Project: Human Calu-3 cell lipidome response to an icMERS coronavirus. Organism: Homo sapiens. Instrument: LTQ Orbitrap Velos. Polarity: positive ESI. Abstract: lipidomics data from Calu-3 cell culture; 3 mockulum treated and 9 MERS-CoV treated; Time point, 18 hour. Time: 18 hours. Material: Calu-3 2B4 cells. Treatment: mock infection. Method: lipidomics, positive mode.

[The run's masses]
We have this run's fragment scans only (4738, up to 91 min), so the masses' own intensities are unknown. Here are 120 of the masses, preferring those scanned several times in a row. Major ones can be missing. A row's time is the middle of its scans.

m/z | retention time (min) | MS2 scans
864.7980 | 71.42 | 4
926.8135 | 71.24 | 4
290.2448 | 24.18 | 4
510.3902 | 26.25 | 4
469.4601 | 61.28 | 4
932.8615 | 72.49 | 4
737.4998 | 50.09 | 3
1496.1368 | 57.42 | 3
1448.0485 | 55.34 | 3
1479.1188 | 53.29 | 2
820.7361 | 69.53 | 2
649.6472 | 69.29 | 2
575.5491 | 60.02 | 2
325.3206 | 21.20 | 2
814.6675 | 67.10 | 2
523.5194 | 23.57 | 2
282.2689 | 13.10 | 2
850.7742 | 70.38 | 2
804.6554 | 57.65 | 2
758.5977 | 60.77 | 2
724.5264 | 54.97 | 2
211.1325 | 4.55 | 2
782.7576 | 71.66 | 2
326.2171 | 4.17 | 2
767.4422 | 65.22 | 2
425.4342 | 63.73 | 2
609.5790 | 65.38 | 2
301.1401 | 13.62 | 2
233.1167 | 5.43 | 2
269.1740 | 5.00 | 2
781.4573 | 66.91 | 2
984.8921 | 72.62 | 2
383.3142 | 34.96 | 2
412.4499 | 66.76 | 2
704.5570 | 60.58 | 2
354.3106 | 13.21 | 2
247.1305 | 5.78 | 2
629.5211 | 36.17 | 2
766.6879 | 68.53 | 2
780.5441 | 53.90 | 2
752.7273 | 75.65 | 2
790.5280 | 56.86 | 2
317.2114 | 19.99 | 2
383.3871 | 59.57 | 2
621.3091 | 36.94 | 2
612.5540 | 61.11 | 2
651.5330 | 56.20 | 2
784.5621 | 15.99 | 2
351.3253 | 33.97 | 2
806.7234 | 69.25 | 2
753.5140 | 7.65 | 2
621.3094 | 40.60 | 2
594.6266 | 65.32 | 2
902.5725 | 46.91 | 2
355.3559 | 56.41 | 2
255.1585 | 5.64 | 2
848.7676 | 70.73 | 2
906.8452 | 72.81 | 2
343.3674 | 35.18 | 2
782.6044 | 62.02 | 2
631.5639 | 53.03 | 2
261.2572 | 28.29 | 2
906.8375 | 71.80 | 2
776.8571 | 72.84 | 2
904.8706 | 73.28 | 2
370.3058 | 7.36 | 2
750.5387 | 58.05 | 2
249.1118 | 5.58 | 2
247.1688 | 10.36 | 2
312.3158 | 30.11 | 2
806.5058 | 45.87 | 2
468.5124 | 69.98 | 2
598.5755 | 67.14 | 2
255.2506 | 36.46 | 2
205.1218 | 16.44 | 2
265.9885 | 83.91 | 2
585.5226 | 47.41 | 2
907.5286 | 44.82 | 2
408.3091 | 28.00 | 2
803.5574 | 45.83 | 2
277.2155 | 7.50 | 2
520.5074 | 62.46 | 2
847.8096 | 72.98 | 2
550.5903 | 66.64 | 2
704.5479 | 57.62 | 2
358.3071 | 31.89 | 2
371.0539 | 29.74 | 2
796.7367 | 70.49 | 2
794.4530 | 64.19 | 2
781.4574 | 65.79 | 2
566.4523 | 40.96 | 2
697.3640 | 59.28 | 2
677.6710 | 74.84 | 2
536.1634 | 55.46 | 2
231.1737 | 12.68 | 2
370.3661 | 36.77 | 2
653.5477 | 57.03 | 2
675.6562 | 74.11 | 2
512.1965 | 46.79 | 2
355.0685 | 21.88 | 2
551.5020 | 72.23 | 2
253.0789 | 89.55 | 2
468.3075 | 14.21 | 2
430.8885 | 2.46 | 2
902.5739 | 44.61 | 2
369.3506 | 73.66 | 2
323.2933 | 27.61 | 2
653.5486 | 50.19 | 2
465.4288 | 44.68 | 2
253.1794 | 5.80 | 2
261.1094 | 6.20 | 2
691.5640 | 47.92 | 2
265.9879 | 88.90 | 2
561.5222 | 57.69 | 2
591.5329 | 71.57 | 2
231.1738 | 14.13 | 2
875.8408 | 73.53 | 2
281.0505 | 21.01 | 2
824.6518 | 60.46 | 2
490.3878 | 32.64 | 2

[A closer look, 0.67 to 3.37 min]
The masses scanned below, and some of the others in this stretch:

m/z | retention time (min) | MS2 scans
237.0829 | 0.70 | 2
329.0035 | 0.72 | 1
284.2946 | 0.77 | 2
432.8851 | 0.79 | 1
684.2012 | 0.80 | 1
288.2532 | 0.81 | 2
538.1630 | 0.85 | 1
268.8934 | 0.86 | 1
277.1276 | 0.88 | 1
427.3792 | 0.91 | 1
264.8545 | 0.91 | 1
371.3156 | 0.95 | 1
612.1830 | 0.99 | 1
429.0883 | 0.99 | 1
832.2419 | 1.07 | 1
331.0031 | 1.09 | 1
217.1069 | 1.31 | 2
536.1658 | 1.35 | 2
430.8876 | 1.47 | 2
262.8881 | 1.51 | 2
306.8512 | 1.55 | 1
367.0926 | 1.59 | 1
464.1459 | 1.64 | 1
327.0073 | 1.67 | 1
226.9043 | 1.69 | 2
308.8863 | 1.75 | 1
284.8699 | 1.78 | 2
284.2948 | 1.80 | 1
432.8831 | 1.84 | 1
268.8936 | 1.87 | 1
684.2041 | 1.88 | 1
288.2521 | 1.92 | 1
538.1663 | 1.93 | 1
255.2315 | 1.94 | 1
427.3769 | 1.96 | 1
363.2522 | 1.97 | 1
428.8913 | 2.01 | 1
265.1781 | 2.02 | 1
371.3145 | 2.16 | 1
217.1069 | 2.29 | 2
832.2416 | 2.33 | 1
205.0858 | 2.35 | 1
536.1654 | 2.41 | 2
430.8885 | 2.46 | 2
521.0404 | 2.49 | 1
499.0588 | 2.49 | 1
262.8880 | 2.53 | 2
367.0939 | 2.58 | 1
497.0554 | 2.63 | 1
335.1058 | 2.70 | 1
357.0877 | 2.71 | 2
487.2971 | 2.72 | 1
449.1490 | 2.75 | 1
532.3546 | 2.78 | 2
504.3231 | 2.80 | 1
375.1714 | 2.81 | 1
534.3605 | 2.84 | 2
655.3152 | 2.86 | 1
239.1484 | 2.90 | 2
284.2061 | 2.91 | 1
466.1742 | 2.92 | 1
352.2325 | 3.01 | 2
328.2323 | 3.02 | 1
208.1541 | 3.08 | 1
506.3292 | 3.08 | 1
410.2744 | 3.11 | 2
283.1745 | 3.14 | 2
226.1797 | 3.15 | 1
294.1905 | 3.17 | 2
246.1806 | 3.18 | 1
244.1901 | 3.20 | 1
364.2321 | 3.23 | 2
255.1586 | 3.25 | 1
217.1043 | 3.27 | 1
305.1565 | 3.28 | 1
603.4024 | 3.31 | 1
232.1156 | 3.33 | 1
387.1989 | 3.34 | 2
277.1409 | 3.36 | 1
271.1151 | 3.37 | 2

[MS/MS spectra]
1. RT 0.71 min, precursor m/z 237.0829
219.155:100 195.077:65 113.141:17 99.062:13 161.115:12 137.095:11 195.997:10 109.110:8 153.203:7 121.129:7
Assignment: Reads as inorganic or metal-containing ion. This scan alone may not settle the call. Confidence 0.91.

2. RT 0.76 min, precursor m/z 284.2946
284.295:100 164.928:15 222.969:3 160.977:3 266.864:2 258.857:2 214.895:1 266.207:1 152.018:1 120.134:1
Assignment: Best ion formula, uncertain: C18H38NO+. This scan alone may not settle the call.

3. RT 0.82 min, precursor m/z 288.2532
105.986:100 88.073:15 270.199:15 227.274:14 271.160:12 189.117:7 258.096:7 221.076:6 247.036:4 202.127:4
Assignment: Best ion formula, uncertain: C16H34NO3+. This scan alone may not settle the call. Some main peaks are unassigned, so the spectrum may be mixed.

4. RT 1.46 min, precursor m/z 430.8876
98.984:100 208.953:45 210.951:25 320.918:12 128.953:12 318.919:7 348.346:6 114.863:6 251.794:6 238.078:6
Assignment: Reads as inorganic or metal-containing ion. Confidence 0.80.

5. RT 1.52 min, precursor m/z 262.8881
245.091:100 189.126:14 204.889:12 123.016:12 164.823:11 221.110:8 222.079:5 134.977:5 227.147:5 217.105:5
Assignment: Reads as inorganic or metal-containing ion. This scan alone may not settle the call. Confidence 0.78.

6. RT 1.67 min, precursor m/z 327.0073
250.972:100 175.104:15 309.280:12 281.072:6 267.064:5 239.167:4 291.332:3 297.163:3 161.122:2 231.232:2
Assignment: The ion is C9H19Cl3O4P+. This scan alone may not settle the call. Some main peaks are unassigned, so the spectrum may be mixed.

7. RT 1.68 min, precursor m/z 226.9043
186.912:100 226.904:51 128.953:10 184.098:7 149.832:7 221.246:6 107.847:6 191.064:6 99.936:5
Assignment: Reads as inorganic or metal-containing ion. Confidence 0.65.

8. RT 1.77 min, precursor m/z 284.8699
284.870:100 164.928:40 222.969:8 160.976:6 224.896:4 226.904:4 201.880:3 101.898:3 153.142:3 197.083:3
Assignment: Reads as inorganic or metal-containing ion. Confidence 0.80.

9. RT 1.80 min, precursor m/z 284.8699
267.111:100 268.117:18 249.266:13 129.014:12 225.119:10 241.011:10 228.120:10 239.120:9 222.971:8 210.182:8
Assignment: Reads as inorganic or metal-containing ion. This scan alone may not settle the call. Confidence 0.78.

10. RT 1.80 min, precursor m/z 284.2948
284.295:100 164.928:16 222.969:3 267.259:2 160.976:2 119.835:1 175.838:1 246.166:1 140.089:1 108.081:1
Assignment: Best ion formula, uncertain: C18H38NO+. This scan alone may not settle the call.

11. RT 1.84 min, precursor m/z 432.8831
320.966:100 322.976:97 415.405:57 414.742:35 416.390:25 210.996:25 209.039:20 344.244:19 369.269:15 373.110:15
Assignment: Reads as inorganic or metal-containing ion. This scan alone may not settle the call. Confidence 0.53.

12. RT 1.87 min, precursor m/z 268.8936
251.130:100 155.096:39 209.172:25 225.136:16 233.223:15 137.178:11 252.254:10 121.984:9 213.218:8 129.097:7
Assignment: Reads as inorganic or metal-containing ion. This scan alone may not settle the call. Confidence 0.67.

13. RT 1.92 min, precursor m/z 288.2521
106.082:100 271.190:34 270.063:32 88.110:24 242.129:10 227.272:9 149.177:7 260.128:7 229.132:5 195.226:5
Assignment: Best ion formula, uncertain: C16H34NO3+. Some main peaks are unassigned, so the spectrum may be mixed.

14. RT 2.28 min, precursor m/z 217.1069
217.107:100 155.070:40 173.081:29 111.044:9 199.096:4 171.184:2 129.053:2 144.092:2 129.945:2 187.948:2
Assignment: Best ion formula, uncertain: C10H17O5+. This spectrum alone may not be enough to confirm it. Confidence 0.51.
Chance of each structure:
- 6% bis(2-hydroxyethyl) hexanedioate, O=C(CCCCC(=O)OCCO)OCCO as [M+H-H2O]+
- 6% Lactone G (AA-DEG), O=C1CCCCC(=O)OCCOCCO1 as [M+H]+
- 4% 6-[2-(2-hydroxyethoxy)ethoxy]-6-oxohexanoic acid, O=C(O)CCCCC(=O)OCCOCCO as [M+H-H2O]+
- 84% other
Assigned peaks:
- 111.044 = C6H7O2+
- 155.070 = C8H11O3+ (C2H6O2 lost)
- 173.081 = C8H13O4+ (C2H4O lost)
- 199.096 = C10H15O4+ (H2O lost)
- 217.107 = C10H17O5+ precursor

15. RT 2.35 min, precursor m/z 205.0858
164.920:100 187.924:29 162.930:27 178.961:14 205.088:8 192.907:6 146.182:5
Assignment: Reads as inorganic or metal-containing ion. Confidence 0.80.

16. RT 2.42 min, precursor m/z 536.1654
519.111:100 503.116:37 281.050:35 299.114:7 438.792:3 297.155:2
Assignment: Reads as siloxane background ion. This scan alone may not settle the call. Confidence 0.93.

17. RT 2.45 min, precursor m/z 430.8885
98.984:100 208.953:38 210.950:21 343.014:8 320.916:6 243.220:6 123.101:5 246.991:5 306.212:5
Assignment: Reads as inorganic or metal-containing ion. Confidence 0.80.

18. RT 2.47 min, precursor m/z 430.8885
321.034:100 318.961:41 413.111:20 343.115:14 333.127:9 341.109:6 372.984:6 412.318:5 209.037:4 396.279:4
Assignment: Reads as inorganic or metal-containing ion. This scan alone may not settle the call. Confidence 0.78.

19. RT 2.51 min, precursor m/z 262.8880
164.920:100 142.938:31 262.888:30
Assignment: Reads as inorganic or metal-containing ion. Confidence 0.65.

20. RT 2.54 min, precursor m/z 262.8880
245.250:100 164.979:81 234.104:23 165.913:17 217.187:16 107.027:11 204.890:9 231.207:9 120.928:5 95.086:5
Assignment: Reads as inorganic or metal-containing ion. This scan alone may not settle the call. Confidence 0.78.

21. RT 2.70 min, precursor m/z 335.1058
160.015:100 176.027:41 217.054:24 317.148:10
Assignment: Best ion formula, uncertain: C16H19N2O4S+. This scan alone may not settle the call. Confidence 0.68.
Chance of each structure for C16H18N2O4S [M+H]+:
- 12% Penicillin G, CC1(C)SC2C(NC(=O)Cc3ccccc3)C(=O)N2C1C(=O)O
- 88% other

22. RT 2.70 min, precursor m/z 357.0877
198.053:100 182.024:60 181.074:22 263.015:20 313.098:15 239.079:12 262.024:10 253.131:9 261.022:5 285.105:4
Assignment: Likely Penicillin G, CC1(C)SC2C(NC(=O)Cc3ccccc3)C(=O)N2C1C(=O)O or a close isomer (C16H18N2O4S, [M+Na]+). Confidence 0.89.
Assigned peaks:
- 181.074 = C10H10N2Na+
- 182.024 = C6H9NNaO2S+
- 198.053 = C10H9NNaO2+
- 239.079 = C12H12N2NaO2+
- 253.131 = C14H18N2NaO+
- 261.022 = C13H9O4S+ (C3H9N2Na lost)
- 313.098 = C15H18N2NaO2S+ (CO2 lost)

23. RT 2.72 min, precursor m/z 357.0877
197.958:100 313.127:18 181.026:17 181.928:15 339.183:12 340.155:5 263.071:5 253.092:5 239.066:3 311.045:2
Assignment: The ion is C16H18N2NaO4S+. This scan alone may not settle the call. Some main peaks are unassigned, so the spectrum may be mixed.

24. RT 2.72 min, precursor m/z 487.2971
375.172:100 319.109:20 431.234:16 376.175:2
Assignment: Tentatively CC(C)(C)c1cc2c(c(C(C)(C)C)c1)OP(=O)(O)Oc1c(cc(C(C)(C)C)cc1C(C)(C)C)C2 (C29H43O4P, [M+H]+). Confidence 0.54. Likely class: Organic phosphoric acids and derivatives.
Chance of each structure for C29H43O4P [M+H]+:
- 54% CC(C)(C)c1cc2c(c(C(C)(C)C)c1)OP(=O)(O)Oc1c(cc(C(C)(C)C)cc1C(C)(C)C)C2
- 4% CC(C)(C)c1ccc2c(C(C)(C)C)c1Cc1c(C(C)(C)C)ccc(c1C(C)(C)C)OP(=O)(O)O2
- 4% COP1(=O)Oc2c(cc(C(C)(C)C)cc2C(C)(C)C)-c2cc(C(C)(C)C)cc(C(C)(C)C)c2O1
- 4% CC(C)(C)c1cc2c(c(C(C)(C)C)c1)Cc1c(cc(C(C)(C)C)cc1C(C)(C)C)OP(=O)(O)O2
- 34% other
Assigned peaks:
- 319.109 = C17H20O4P+
- 375.172 = C21H28O4P+
- 431.234 = C25H36O4P+ (C4H8 lost)

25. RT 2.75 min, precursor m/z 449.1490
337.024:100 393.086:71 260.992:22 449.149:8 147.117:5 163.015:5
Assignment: Tentatively CC(C)(C)c1ccc(OP2(=O)OCC3(COP(=O)(O)OC3)CO2)c(C(C)(C)C)c1 (C19H30O8P2, [M+H]+). Confidence 0.52.
Chance of each structure for C19H30O8P2 [M+H]+:
- 52% CC(C)(C)c1ccc(OP2(=O)OCC3(COP(=O)(O)OC3)CO2)c(C(C)(C)C)c1
- 48% other
Assigned peaks:
- 147.117 = C11H15+
- 163.015 = C5H8O4P+
- 260.992 = C5H11O8P2+
- 337.024 = C11H15O8P2+
- 393.086 = C15H23O8P2+ (C4H8 lost)
- 449.149 = C19H31O8P2+ precursor

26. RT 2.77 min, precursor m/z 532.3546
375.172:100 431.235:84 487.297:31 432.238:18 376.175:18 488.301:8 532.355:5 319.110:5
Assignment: Mass differences fit C2H7N to 487.297. Formula candidates: C31H51NO4P+ 0.67. The first would be C31H50NO4P as [M+H]+. If C31H51NO4P+: peaks explained: 487.297 C29H44O4P+, 431.235 C25H36O4P+, 375.172 C21H28O4P+, 319.110 C17H20O4P+. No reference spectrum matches.

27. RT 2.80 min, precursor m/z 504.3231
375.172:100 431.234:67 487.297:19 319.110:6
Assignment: Best ion formula, uncertain: C29H47NO4P+. Confidence 0.59.
Chance of each structure for C29H43O4P [M+NH4]+:
- 47% CC(C)(C)c1cc2c(c(C(C)(C)C)c1)OP(=O)(O)Oc1c(cc(C(C)(C)C)cc1C(C)(C)C)C2
- 53% other
Assigned peaks:
- 319.110 = C17H20O4P+
- 375.172 = C21H28O4P+
- 431.234 = C25H36O4P+ (C4H11N lost)
- 487.297 = C29H44O4P+ (NH3 lost)

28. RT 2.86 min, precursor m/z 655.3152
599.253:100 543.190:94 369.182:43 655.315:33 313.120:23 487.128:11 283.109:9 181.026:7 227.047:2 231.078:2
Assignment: Mass differences fit C4H8 to 599.253. Formula candidates: C40H44N2NaO5+ 0.15. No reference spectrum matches.

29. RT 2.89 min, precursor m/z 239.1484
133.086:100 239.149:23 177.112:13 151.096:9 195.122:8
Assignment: Tentatively pentaethylene glycol, OCCOCCOCCOCCOCCO (C10H22O6, [M+H]+). Confidence 0.68.
Chance of each structure for C10H22O6 [M+H]+:
- 68% pentaethylene glycol, OCCOCCOCCOCCOCCO
- 32% other
Assigned peaks:
- 133.086 = C6H13O3+
- 151.096 = C6H15O4+ (C4H8O2 lost)
- 177.112 = C8H17O4+ (C2H6O2 lost)
- 195.122 = C8H19O5+ (C2H4O lost)
- 239.149 = C10H23O6+ precursor

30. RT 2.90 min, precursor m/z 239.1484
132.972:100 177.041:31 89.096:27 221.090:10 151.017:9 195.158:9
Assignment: The ion is C10H23O6+. This scan alone may not settle the call. Some main peaks are unassigned, so the spectrum may be mixed.

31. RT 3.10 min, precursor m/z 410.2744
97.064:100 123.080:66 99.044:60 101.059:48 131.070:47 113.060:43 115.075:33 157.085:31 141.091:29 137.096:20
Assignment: Ion C19H40NO8+, likely [M+NH4]+ of C19H36O8; structure open. Confidence 0.89.
Assigned peaks:
- 97.064 = C6H9O+
- 99.044 = C5H7O2+
- 101.059 = C5H9O2+
- 113.060 = C6H9O2+
- 115.075 = C6H11O2+
- 123.080 = C8H11O+
- 131.070 = C6H11O3+
- 137.096 = C9H13O+
- 141.091 = C8H13O2+
- 157.085 = C8H13O3+

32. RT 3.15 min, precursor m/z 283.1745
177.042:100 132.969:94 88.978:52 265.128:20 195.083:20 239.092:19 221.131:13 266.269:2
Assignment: The ion is C12H27O7+. This scan alone may not settle the call. Some main peaks are unassigned, so the spectrum may be mixed.

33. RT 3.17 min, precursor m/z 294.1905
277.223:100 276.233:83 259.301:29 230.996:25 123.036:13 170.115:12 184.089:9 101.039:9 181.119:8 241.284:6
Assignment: Best ion formula, uncertain: C13H28NO6+. This scan alone may not settle the call. Some main peaks are unassigned, so the spectrum may be mixed.

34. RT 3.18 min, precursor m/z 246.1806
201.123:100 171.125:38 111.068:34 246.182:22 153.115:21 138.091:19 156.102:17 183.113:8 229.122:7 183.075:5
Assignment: Mass differences fit C2H7N to 201.123. Formula candidates: C11H24N3O3+ 0.71. The first would be C11H23N3O3 as [M+H]+. If C11H24N3O3+: peaks explained: 201.123 C9H17N2O3+, 183.113 C9H15N2O2+, 156.102 C8H14NO2+, 138.091 C8H12NO+. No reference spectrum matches.

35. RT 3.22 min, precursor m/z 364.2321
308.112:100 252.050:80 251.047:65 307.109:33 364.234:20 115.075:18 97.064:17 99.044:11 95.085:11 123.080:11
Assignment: Best ion formula, uncertain: C17H34NO7+. Some main peaks are unassigned, so the spectrum may be mixed.

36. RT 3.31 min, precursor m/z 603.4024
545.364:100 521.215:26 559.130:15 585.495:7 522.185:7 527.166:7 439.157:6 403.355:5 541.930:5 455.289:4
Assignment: Formula candidates: C39H55O5+ 0.12. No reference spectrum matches.

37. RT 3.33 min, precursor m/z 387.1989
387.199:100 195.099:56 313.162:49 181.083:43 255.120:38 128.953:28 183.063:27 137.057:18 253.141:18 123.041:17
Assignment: Ion C17H32NaO8+, likely [M+Na]+ of C17H32O8; structure open. Confidence 0.84.
Assigned peaks:
- 123.041 = C5H8NaO2+
- 137.057 = C6H10NaO2+
- 181.083 = C8H14NaO3+
- 183.063 = C7H12NaO4+
- 195.099 = C9H16NaO3+
- 253.141 = C12H22NaO4+
- 255.120 = C11H20NaO5+
- 313.162 = C14H26NaO6+ (C3H6O2 lost)
- 387.199 = C17H32NaO8+ precursor

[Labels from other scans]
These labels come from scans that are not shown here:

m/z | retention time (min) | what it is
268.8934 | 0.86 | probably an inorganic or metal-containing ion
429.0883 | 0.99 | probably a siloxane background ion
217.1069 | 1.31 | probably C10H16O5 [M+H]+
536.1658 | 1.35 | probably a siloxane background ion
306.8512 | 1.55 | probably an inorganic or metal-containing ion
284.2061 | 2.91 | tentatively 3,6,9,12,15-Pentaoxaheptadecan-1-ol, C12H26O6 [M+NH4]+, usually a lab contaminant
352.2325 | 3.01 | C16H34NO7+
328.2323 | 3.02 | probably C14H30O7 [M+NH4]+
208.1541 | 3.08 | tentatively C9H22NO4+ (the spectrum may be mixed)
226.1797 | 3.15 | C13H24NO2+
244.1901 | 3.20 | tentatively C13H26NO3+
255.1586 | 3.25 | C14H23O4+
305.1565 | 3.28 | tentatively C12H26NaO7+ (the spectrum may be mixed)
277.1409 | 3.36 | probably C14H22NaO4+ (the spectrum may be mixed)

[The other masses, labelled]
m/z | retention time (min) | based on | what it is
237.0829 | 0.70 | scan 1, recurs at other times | probably an inorganic or metal-containing ion (perhaps background, or a peak's tail)
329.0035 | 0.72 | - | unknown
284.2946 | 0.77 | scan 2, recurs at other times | tentatively C18H38NO+ (perhaps background, or a peak's tail)
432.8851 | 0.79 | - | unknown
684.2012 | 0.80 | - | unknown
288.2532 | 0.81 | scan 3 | tentatively C16H34NO3+ (the spectrum may be mixed)
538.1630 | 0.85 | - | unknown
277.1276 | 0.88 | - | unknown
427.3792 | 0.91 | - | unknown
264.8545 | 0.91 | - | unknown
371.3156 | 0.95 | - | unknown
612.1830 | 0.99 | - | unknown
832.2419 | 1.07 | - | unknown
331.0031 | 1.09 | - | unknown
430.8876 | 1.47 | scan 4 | probably an inorganic or metal-containing ion
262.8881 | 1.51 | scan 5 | probably an inorganic or metal-containing ion
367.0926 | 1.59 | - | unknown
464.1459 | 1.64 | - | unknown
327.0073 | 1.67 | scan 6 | probably C9H19Cl3O4P+ (the spectrum may be mixed)
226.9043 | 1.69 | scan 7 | probably an inorganic or metal-containing ion
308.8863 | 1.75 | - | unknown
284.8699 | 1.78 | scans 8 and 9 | probably an inorganic or metal-containing ion
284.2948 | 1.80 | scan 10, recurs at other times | tentatively C18H38NO+ (perhaps background, or a peak's tail)
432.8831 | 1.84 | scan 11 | probably an inorganic or metal-containing ion
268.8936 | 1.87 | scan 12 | probably an inorganic or metal-containing ion
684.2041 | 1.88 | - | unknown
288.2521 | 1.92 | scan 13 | tentatively C16H34NO3+ (the spectrum may be mixed)
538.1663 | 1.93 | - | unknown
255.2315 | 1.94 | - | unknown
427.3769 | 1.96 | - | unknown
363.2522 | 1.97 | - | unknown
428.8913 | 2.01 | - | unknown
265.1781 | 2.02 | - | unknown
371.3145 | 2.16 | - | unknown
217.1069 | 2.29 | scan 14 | tentatively C10H17O5+
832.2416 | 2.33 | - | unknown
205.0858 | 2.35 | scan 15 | probably an inorganic or metal-containing ion
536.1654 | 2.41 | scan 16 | probably a siloxane background ion
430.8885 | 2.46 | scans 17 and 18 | probably an inorganic or metal-containing ion
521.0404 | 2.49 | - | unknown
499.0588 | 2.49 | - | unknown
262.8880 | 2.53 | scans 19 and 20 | probably an inorganic or metal-containing ion
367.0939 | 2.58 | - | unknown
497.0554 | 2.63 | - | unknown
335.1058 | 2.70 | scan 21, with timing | probably [M+H]+ of the molecule that gives 357.0877 (likely Penicillin G or an isomer)
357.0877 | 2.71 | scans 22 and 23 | likely Penicillin G or an isomer, C16H18N2O4S [M+Na]+
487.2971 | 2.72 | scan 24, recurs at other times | tentatively CC(C)(C)c1cc2c(c(C(C)(C)C)c1)OP(=O)(O)Oc1c(cc(C(C)(C)C)cc1C(C)(C)C)C2, C29H43O4P [M+H]+, usually a lab contaminant (perhaps background, or a peak's tail)
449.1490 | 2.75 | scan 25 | tentatively CC(C)(C)c1ccc(OP2(=O)OCC3(COP(=O)(O)OC3)CO2)c(C(C)(C)C)c1, C19H30O8P2 [M+H]+, usually a lab contaminant
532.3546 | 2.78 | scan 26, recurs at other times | unknown (perhaps background, or a peak's tail)
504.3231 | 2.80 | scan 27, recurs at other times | tentatively C29H47NO4P+ (perhaps background, or a peak's tail)
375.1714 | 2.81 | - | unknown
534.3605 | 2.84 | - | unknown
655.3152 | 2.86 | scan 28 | unknown
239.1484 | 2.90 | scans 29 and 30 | tentatively pentaethylene glycol, C10H22O6 [M+H]+, usually a lab contaminant
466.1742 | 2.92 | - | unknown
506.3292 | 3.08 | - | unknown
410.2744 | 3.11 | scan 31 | probably C19H36O8 [M+NH4]+
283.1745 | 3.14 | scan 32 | probably C12H27O7+ (the spectrum may be mixed)
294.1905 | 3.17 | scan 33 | tentatively C13H28NO6+ (the spectrum may be mixed)
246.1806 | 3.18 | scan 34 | unknown
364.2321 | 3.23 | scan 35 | tentatively C17H34NO7+ (the spectrum may be mixed)
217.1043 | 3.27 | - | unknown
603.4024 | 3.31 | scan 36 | unknown
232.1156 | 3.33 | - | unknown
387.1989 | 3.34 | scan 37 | probably C17H32O8 [M+Na]+
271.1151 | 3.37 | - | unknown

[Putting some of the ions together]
- At 2.71 min, 2 masses probably come from one molecule, likely Penicillin G or an isomer (C16H18N2O4S): 357.0877 [M+Na]+ and 335.1058 [M+H]+.